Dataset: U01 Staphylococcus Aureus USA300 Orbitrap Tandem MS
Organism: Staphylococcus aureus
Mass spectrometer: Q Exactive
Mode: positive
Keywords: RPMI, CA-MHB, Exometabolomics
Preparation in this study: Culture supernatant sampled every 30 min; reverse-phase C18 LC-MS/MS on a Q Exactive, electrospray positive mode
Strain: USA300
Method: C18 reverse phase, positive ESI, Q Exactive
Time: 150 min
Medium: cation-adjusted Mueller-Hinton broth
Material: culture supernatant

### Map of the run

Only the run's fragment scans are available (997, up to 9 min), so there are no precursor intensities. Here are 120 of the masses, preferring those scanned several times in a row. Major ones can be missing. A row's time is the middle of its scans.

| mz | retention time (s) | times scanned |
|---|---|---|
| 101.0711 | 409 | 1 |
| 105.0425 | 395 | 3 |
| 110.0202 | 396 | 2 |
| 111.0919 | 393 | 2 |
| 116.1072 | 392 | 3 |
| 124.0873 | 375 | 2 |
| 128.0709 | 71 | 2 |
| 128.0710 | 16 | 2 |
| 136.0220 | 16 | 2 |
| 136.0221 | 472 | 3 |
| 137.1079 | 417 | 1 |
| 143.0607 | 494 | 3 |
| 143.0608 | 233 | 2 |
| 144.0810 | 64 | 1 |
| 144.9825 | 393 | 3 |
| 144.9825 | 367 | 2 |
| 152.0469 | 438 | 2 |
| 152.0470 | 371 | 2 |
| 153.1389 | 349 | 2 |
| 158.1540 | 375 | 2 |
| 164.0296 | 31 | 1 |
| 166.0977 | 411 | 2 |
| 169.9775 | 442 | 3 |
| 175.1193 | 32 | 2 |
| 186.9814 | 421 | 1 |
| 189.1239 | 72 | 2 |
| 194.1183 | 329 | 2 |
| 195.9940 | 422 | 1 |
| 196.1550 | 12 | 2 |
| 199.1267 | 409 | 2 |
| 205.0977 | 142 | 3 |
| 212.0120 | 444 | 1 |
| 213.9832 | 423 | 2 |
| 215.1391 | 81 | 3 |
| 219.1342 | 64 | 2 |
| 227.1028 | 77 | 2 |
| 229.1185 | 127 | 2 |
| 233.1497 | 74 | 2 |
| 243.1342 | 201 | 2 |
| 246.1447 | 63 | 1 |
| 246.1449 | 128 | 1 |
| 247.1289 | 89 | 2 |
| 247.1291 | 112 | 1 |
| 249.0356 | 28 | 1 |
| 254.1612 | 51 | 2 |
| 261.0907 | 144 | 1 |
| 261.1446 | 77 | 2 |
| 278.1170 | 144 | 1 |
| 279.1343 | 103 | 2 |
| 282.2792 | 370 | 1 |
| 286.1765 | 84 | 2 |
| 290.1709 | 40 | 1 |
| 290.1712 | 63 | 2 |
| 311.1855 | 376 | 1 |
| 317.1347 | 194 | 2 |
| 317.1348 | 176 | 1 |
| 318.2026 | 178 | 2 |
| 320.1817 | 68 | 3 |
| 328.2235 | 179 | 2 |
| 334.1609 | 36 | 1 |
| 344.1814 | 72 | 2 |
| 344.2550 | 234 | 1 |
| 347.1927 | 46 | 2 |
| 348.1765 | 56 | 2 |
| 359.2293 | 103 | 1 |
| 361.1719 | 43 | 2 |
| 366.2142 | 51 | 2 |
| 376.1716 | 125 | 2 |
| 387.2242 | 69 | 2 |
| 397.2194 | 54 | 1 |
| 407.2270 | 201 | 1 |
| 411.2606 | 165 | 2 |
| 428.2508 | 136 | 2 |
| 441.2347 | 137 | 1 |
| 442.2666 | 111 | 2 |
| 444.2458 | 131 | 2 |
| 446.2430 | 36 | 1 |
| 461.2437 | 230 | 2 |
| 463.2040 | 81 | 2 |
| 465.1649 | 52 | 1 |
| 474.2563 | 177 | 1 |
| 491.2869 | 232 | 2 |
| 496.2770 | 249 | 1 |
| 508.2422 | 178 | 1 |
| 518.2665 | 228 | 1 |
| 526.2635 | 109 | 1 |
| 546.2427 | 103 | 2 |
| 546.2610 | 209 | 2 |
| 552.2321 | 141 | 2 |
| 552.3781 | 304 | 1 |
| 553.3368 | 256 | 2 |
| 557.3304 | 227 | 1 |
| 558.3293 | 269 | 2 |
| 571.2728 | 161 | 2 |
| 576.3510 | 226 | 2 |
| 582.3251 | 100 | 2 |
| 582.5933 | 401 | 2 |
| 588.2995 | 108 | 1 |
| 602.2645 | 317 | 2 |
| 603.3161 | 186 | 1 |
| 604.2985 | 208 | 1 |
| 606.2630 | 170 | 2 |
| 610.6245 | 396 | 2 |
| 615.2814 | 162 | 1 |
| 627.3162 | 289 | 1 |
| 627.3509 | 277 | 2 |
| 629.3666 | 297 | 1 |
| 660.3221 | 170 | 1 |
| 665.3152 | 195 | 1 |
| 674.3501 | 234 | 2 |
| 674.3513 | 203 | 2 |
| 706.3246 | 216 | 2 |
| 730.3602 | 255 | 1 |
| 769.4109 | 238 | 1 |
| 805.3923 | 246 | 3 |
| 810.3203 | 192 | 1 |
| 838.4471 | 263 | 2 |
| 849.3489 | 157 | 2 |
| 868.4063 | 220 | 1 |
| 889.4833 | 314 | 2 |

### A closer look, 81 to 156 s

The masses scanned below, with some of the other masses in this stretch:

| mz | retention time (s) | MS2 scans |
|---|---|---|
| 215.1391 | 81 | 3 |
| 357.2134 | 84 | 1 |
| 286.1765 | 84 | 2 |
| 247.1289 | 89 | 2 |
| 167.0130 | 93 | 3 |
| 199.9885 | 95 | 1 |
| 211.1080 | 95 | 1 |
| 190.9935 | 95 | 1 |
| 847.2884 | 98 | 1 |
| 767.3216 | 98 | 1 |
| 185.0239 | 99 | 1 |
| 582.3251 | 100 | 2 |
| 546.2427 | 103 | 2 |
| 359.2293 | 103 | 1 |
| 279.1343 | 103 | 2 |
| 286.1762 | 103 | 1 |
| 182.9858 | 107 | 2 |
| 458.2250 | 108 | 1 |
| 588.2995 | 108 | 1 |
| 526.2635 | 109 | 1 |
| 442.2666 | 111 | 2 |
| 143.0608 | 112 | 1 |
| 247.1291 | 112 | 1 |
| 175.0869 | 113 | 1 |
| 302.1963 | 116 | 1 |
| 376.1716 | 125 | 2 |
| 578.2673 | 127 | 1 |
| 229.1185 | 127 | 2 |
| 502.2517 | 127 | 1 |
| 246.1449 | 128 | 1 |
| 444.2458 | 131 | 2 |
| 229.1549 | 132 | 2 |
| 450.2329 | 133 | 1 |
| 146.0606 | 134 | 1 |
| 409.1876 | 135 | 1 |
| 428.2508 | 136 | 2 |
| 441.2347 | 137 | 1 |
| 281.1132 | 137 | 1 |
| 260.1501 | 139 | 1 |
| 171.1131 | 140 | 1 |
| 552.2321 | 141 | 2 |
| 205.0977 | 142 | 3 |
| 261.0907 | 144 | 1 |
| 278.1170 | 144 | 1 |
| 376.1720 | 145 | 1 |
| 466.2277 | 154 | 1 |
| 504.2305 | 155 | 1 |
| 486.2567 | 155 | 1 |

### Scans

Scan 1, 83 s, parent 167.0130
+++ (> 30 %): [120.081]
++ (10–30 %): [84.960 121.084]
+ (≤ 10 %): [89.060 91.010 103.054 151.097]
No confident match or formula.

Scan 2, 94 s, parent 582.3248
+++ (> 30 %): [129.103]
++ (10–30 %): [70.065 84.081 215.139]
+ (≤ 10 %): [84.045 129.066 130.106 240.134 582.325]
Ion formula C26H44N7O8+; adduct and structure open. Estimated probability 0.93.
Assigned peaks:
  m/z 582.325 precursor
  m/z 240.134 C11H18N3O3+
  m/z 215.139 C10H19N2O3+
  m/z 129.103 C6H13N2O+
  m/z 129.066 C5H9N2O2+
  m/z 84.081 C5H10N+
  m/z 84.045 C4H6NO+
  m/z 70.065 C4H8N+

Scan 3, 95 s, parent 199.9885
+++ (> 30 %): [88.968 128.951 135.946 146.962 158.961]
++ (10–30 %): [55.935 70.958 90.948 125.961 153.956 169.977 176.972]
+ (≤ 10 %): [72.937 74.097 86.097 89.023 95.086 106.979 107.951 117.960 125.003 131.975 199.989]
Likely inorganic or metal-containing ion. Estimated probability 0.80.

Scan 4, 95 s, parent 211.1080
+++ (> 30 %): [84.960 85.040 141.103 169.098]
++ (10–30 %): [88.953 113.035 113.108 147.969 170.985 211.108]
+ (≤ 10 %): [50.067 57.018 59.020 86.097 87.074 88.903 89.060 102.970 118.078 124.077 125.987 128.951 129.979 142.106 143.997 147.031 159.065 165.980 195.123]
Ion formula C10H15N2O3+; adduct and structure open. A better scan would help confirm this. Estimated probability 0.97.
Assigned peaks:
  m/z 211.108 precursor
  m/z 169.098 C8H13N2O2+ loss of C2H2O
  m/z 141.103 C7H13N2O+ loss of C3H2O2
  m/z 113.108 C6H13N2+ loss of C4H2O3
  m/z 113.035 C4H5N2O2+ loss of C6H10O
  m/z 89.060 C4H9O2+
  m/z 86.097 C5H12N+
  m/z 85.040 C3H5N2O+

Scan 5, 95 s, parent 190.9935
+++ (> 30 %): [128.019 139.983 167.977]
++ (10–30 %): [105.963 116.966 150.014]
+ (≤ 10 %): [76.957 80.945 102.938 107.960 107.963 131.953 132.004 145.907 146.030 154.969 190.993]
Likely inorganic or metal-containing ion. Estimated probability 0.80.

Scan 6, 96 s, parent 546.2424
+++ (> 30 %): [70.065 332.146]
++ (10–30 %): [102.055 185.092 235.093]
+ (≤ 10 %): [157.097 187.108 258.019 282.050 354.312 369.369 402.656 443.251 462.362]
Likely formula C22H35N5O11 ([M+H]+, ion C22H36N5O11+). Estimated probability 0.97. Likely class: Polypeptides.
Assigned peaks:
  m/z 443.251 C20H35N4O7+
  m/z 332.146 C13H22N3O7+
  m/z 235.093 C8H15N2O6+
  m/z 187.108 C8H15N2O3+
  m/z 185.092 C8H13N2O3+
  m/z 157.097 C7H13N2O2+
  m/z 102.055 C4H8NO2+
  m/z 70.065 C4H8N+
Ranked candidates for C22H35N5O11 [M+H]+:
  CC(C)C(NC(=O)C(N)CC(=O)O)C(=O)N1CCCC1C(=O)NC(CO)C(=O)NC(CCC(=O)O)C(=O)O (in silico): 0.08
  CC(C)C(N)C(=O)NC(CC(=O)O)C(=O)N1CCCC1C(=O)NC(CO)C(=O)NC(CCC(=O)O)C(=O)O (in silico): 0.04
  something else: 0.88

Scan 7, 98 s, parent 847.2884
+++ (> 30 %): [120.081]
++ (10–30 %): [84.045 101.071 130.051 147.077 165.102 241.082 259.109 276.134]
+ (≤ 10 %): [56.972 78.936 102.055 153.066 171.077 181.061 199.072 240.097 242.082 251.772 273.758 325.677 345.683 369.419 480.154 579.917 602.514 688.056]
Likely formula C32H47N8O17P ([M+H]+, ion C32H48N8O17P+). Estimated probability 0.71.
Assigned peaks:
  m/z 259.109 C14H15N2O3+
  m/z 242.082 C14H12NO3+
  m/z 171.077 C7H11N2O3+
  m/z 147.077 C5H11N2O3+
  m/z 130.051 C5H8NO3+
  m/z 120.081 C8H10N+
  m/z 102.055 C4H8NO2+
  m/z 101.071 C4H9N2O+
  m/z 84.045 C4H6NO+

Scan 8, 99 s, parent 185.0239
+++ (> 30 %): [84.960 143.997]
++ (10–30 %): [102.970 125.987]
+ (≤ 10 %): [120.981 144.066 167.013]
Probably not a sample metabolite as such: calcium adduct ion, CaC5H9N2O3+. Estimated probability 0.68.

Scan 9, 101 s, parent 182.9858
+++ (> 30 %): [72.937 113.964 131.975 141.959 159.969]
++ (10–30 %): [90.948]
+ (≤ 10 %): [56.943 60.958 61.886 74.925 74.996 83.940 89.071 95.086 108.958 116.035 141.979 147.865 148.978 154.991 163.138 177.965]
Likely inorganic or metal-containing ion. Estimated probability 0.80.

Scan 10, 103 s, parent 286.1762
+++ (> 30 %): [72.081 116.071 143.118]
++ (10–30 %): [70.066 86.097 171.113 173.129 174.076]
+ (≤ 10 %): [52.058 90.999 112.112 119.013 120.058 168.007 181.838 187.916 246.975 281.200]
Likely formula C13H23N3O4 ([M+H]+, ion C13H24N3O4+). Estimated probability 0.96. Likely class: Carboxylic acids and derivatives.
Assigned peaks:
  m/z 174.076 C7H12NO4+
  m/z 173.129 C8H17N2O2+
  m/z 171.113 C8H15N2O2+
  m/z 143.118 C7H15N2O+
  m/z 116.071 C5H10NO2+
  m/z 112.112 C7H14N+
  m/z 86.097 C5H12N+
  m/z 72.081 C4H10N+
  m/z 70.066 C4H8N+
Ranked candidates for C13H23N3O4 [M+H]+:
  Ala-Val-Pro, CC(N)C(=O)NC(C(=O)N1CCCC1C(=O)O)C(C)C: 0.51
  Val-Ala-Pro, CC(NC(=O)C(N)C(C)C)C(=O)N1CCCC1C(=O)O: 0.04
  CC(C)CC(N)C(=O)NCC(=O)N1CCCC1C(=O)O: 0.04
  something else: 0.41

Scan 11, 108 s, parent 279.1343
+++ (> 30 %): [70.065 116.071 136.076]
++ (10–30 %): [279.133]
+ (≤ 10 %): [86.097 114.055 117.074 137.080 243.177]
Level 2: tyrosyl-proline | C14H18N2O4 | [M+H]+ | C(=O)(O)C1CCCN1C(=O)C(N)Cc1ccc(O)cc1.
Assigned peaks:
  m/z 279.133 precursor
  m/z 136.076 C8H10NO+ tyrosine immonium
  m/z 116.071 C5H10NO2+ (piece *N1CCCC1C(=O)O)
  m/z 114.055 C5H8NO2+ (piece *N1CCCC1C(=O)O)
  m/z 86.097 C5H12N+
  m/z 70.065 C4H8N+ pyrrolinium (proline/pyrrolidine immonium)

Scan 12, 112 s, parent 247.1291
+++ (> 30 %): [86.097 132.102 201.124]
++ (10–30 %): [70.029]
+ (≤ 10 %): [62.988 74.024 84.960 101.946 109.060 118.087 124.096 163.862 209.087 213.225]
Likely formula C10H18N2O5 ([M+H]+, ion C10H19N2O5+). Estimated probability 0.96.
Assigned peaks:
  m/z 201.124 C9H17N2O3+ loss of CH2O2
  m/z 132.102 C6H14NO2+
  m/z 118.087 C5H12NO2+
  m/z 86.097 C5H12N+
  m/z 74.024 C2H4NO2+
  m/z 70.029 C3H4NO+
Ranked candidates for C10H18N2O5 [M+H]+:
  beta-Aspartylleucine, CC(C)CC(NC(=O)CC(N)C(=O)O)C(=O)O: 0.43
  Asp-Ile, CCC(C)C(NC(=O)C(N)CC(=O)O)C(=O)O: 0.03
  something else: 0.54

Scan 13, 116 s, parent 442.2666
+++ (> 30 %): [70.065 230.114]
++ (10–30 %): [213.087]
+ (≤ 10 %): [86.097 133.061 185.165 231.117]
Likely formula C20H35N5O6 ([M+H]+, ion C20H36N5O6+). Estimated probability 1.00.
Assigned peaks:
  m/z 230.114 C9H16N3O4+
  m/z 213.087 C9H13N2O4+
  m/z 185.165 C10H21N2O+
  m/z 133.061 C4H9N2O3+
  m/z 86.097 C5H12N+
  m/z 70.065 C4H8N+
Ranked candidates for C20H35N5O6 [M+H]+:
  CC(C)CC(N)C(=O)NC(C(=O)N1CCCC1C(=O)NC(CC(N)=O)C(=O)O)C(C)C (in silico): 0.07
  CCC(C)C(N)C(=O)NC(C(=O)N1CCCC1C(=O)NC(CC(N)=O)C(=O)O)C(C)C (in silico): 0.04
  something else: 0.89

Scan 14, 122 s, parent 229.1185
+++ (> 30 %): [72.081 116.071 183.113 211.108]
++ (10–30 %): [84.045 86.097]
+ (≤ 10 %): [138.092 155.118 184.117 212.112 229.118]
Ion formula C10H17N2O4+; adduct and structure open. May be an in-source fragment. Estimated probability 1.00.
Assigned peaks:
  m/z 229.118 precursor
  m/z 211.108 C10H15N2O3+ loss of H2O
  m/z 183.113 C9H15N2O2+ loss of CH2O2
  m/z 155.118 C8H15N2O+ loss of C2H2O3
  m/z 138.092 C8H12NO+ loss of C2H5NO3
  m/z 116.071 C5H10NO2+
  m/z 86.097 C5H12N+
  m/z 84.045 C4H6NO+
  m/z 72.081 C4H10N+

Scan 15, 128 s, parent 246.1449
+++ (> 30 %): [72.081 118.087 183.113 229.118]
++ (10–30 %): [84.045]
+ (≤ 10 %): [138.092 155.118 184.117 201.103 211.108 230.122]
Tentatively Pyroglutamylvaline, CC(C)C(NC(=O)C1CCC(=O)N1)C(=O)O or a related isomer (C10H16N2O4, [M+NH4]+). Estimated probability 0.53. Likely class: Carboxylic acids and derivatives.
Assigned peaks:
  m/z 229.118 C10H17N2O4+ loss of NH3
  m/z 211.108 C10H15N2O3+ loss of H2O + NH3
  m/z 183.113 C9H15N2O2+ loss of CH5NO2
  m/z 155.118 C8H15N2O+ loss of C2H5NO3
  m/z 118.087 C5H12NO2+
  m/z 84.045 C4H6NO+
  m/z 72.081 C4H10N+

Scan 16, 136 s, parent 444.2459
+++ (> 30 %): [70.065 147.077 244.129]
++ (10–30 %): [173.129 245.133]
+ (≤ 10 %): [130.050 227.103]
Likely formula C19H33N5O7 ([M+H]+, ion C19H34N5O7+). Estimated probability 0.97.
Assigned peaks:
  m/z 244.129 C10H18N3O4+
  m/z 227.103 C10H15N2O4+
  m/z 173.129 C8H17N2O2+
  m/z 147.077 C5H11N2O3+
  m/z 130.050 C5H8NO3+
  m/z 70.065 C4H8N+
Ranked candidates for C19H33N5O7 [M+H]+:
  CCC(C)C(NC(=O)C(N)CO)C(=O)N1CCCC1C(=O)NC(CCC(N)=O)C(=O)O (in silico): 0.13
  CC(C)CC(NC(=O)C(N)CO)C(=O)N1CCCC1C(=O)NC(CCC(N)=O)C(=O)O (in silico): 0.06
  something else: 0.81

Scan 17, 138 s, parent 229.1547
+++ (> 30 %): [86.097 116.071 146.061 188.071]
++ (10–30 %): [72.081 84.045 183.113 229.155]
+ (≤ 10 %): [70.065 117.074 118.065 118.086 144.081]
Ion formula C11H21N2O3+; adduct and structure open. May be an in-source fragment. Estimated probability 1.00.
Assigned peaks:
  m/z 229.155 precursor
  m/z 183.113 C9H15N2O2+ loss of C2H6O
  m/z 144.081 C10H10N+
  m/z 118.086 C5H12NO2+
  m/z 116.071 C5H10NO2+
  m/z 86.097 C5H12N+
  m/z 84.045 C4H6NO+
  m/z 72.081 C4H10N+
  m/z 70.065 C4H8N+

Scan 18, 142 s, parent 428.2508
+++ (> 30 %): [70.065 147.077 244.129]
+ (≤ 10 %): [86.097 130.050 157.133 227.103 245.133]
Likely formula C19H33N5O6 ([M+H]+, ion C19H34N5O6+). Estimated probability 1.00.
Assigned peaks:
  m/z 244.129 C10H18N3O4+
  m/z 227.103 C10H15N2O4+
  m/z 157.133 C8H17N2O+
  m/z 147.077 C5H11N2O3+
  m/z 130.050 C5H8NO3+
  m/z 86.097 C5H12N+
  m/z 70.065 C4H8N+
Ranked candidates for C19H33N5O6 [M+H]+:
  CCC(C)C(NC(=O)C(C)N)C(=O)N1CCCC1C(=O)NC(CCC(N)=O)C(=O)O (in silico): 0.10
  CC(C)CC(NC(=O)C(C)N)C(=O)N1CCCC1C(=O)NC(CCC(N)=O)C(=O)O (in silico): 0.07
  something else: 0.83

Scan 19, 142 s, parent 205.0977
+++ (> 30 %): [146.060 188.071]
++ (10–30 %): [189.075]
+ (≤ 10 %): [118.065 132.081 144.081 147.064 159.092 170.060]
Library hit: Tryptophan; C11H12N2O2; [M+H]+; NC(Cc1c[nH]c2ccccc12)C(=O)O. Could also be O=C(O)CNCc1c[nH]c2ccccc12.
Assigned peaks:
  m/z 188.071 C11H10NO2+ loss of NH3
  m/z 170.060 C11H8NO+ loss of H2O + NH3
  m/z 159.092 C10H11N2+ loss of CH2O2
  m/z 146.060 C9H8NO+ loss of C2H5NO
  m/z 144.081 C10H10N+ loss of CH3NO2
  m/z 132.081 C9H10N+ loss of C2H3NO2
  m/z 118.065 C8H8N+ loss of C3H5NO2

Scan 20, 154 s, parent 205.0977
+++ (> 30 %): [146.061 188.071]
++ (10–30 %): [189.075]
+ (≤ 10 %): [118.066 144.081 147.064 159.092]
[M+H]+, C11H12N2O2, NC(Cc1c[nH]c2ccccc12)C(=O)O, Tryptophan [level 2] Could also be O=C(O)CNCc1c[nH]c2ccccc12.
Assigned peaks:
  m/z 188.071 C11H10NO2+ loss of NH3
  m/z 159.092 C10H11N2+ loss of CH2O2
  m/z 146.061 C9H8NO+ loss of C2H5NO
  m/z 144.081 C10H10N+ loss of CH3NO2
  m/z 118.066 C8H8N+ loss of C3H5NO2

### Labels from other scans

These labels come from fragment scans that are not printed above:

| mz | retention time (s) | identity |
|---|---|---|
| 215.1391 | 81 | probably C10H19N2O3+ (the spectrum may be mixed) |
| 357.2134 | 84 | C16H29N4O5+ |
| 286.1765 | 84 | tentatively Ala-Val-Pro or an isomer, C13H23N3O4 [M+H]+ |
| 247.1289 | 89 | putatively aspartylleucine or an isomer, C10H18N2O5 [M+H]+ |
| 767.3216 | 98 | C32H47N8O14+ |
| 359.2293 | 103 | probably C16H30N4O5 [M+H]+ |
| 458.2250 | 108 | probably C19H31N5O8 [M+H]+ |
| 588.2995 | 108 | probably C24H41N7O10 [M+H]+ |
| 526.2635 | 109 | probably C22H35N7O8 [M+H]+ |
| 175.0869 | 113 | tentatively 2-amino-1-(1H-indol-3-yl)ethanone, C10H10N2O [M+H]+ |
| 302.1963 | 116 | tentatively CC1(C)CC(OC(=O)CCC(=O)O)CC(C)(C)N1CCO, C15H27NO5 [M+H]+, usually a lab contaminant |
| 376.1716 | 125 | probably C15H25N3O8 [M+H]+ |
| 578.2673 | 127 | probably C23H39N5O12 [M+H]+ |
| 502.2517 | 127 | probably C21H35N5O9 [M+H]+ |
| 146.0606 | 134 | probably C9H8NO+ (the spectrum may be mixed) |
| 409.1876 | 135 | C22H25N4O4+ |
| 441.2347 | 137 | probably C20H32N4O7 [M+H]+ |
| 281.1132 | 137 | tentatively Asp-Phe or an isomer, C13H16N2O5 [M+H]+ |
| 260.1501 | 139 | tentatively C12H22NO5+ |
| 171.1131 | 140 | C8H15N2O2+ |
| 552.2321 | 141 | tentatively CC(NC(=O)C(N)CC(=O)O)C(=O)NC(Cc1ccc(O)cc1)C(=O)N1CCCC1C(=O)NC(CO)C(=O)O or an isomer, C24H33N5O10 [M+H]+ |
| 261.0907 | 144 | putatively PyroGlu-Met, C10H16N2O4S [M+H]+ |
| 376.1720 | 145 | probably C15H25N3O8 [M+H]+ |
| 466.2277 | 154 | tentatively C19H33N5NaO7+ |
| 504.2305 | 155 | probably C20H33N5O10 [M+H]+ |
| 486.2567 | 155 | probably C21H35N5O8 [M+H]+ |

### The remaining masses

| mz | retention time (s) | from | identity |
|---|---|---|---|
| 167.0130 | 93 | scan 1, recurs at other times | not assigned (perhaps background, or a peak's tail) |
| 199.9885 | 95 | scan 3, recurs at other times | probably an inorganic or metal-containing ion (perhaps background, or a peak's tail) |
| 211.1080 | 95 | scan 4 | probably C10H15N2O3+ |
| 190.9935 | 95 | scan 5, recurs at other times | probably an inorganic or metal-containing ion (perhaps background, or a peak's tail) |
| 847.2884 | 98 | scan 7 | probably C32H47N8O17P [M+H]+ |
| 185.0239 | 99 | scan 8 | probably a calcium adduct ion |
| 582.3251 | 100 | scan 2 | C26H44N7O8+ |
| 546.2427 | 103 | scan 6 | probably C22H35N5O11 [M+H]+ |
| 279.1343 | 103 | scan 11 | putatively tyrosyl-proline, C14H18N2O4 [M+H]+ |
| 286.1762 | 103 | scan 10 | probably C13H23N3O4 [M+H]+ |
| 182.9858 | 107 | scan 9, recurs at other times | probably an inorganic or metal-containing ion (perhaps background, or a peak's tail) |
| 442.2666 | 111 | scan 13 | probably C20H35N5O6 [M+H]+ |
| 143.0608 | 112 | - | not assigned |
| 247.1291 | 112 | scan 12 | probably C10H18N2O5 [M+H]+ |
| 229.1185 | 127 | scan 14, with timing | probably [M+H]+ of the molecule that gives 246.1449 (tentatively Pyroglutamylvaline or an isomer) |
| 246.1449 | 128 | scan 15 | tentatively Pyroglutamylvaline or an isomer, C10H16N2O4 [M+NH4]+ |
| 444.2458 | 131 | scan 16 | probably C19H33N5O7 [M+H]+ |
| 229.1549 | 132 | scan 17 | C11H21N2O3+ |
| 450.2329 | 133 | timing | probably [M+Na]+ of the molecule that gives 428.2508 (C19H33N5O6) |
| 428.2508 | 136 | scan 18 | probably C19H33N5O6 [M+H]+ |
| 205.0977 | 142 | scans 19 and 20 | putatively Tryptophan or an isomer, C11H12N2O2 [M+H]+ |
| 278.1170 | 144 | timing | probably [M+NH4]+ of the molecule that gives 261.0907 (putatively PyroGlu-Met) |

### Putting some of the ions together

- At 128 s, 2 masses probably come from one molecule, tentatively Pyroglutamylvaline or an isomer (C10H16N2O4): 246.1449 [M+NH4]+ and 229.1185 [M+H]+.
- At 136 s, 2 masses probably come from one molecule, C19H33N5O6: 428.2508 [M+H]+ and 450.2329 [M+Na]+.
- At 144 s, 2 masses probably come from one molecule, putatively PyroGlu-Met (C10H16N2O4S): 261.0907 [M+H]+ and 278.1170 [M+NH4]+.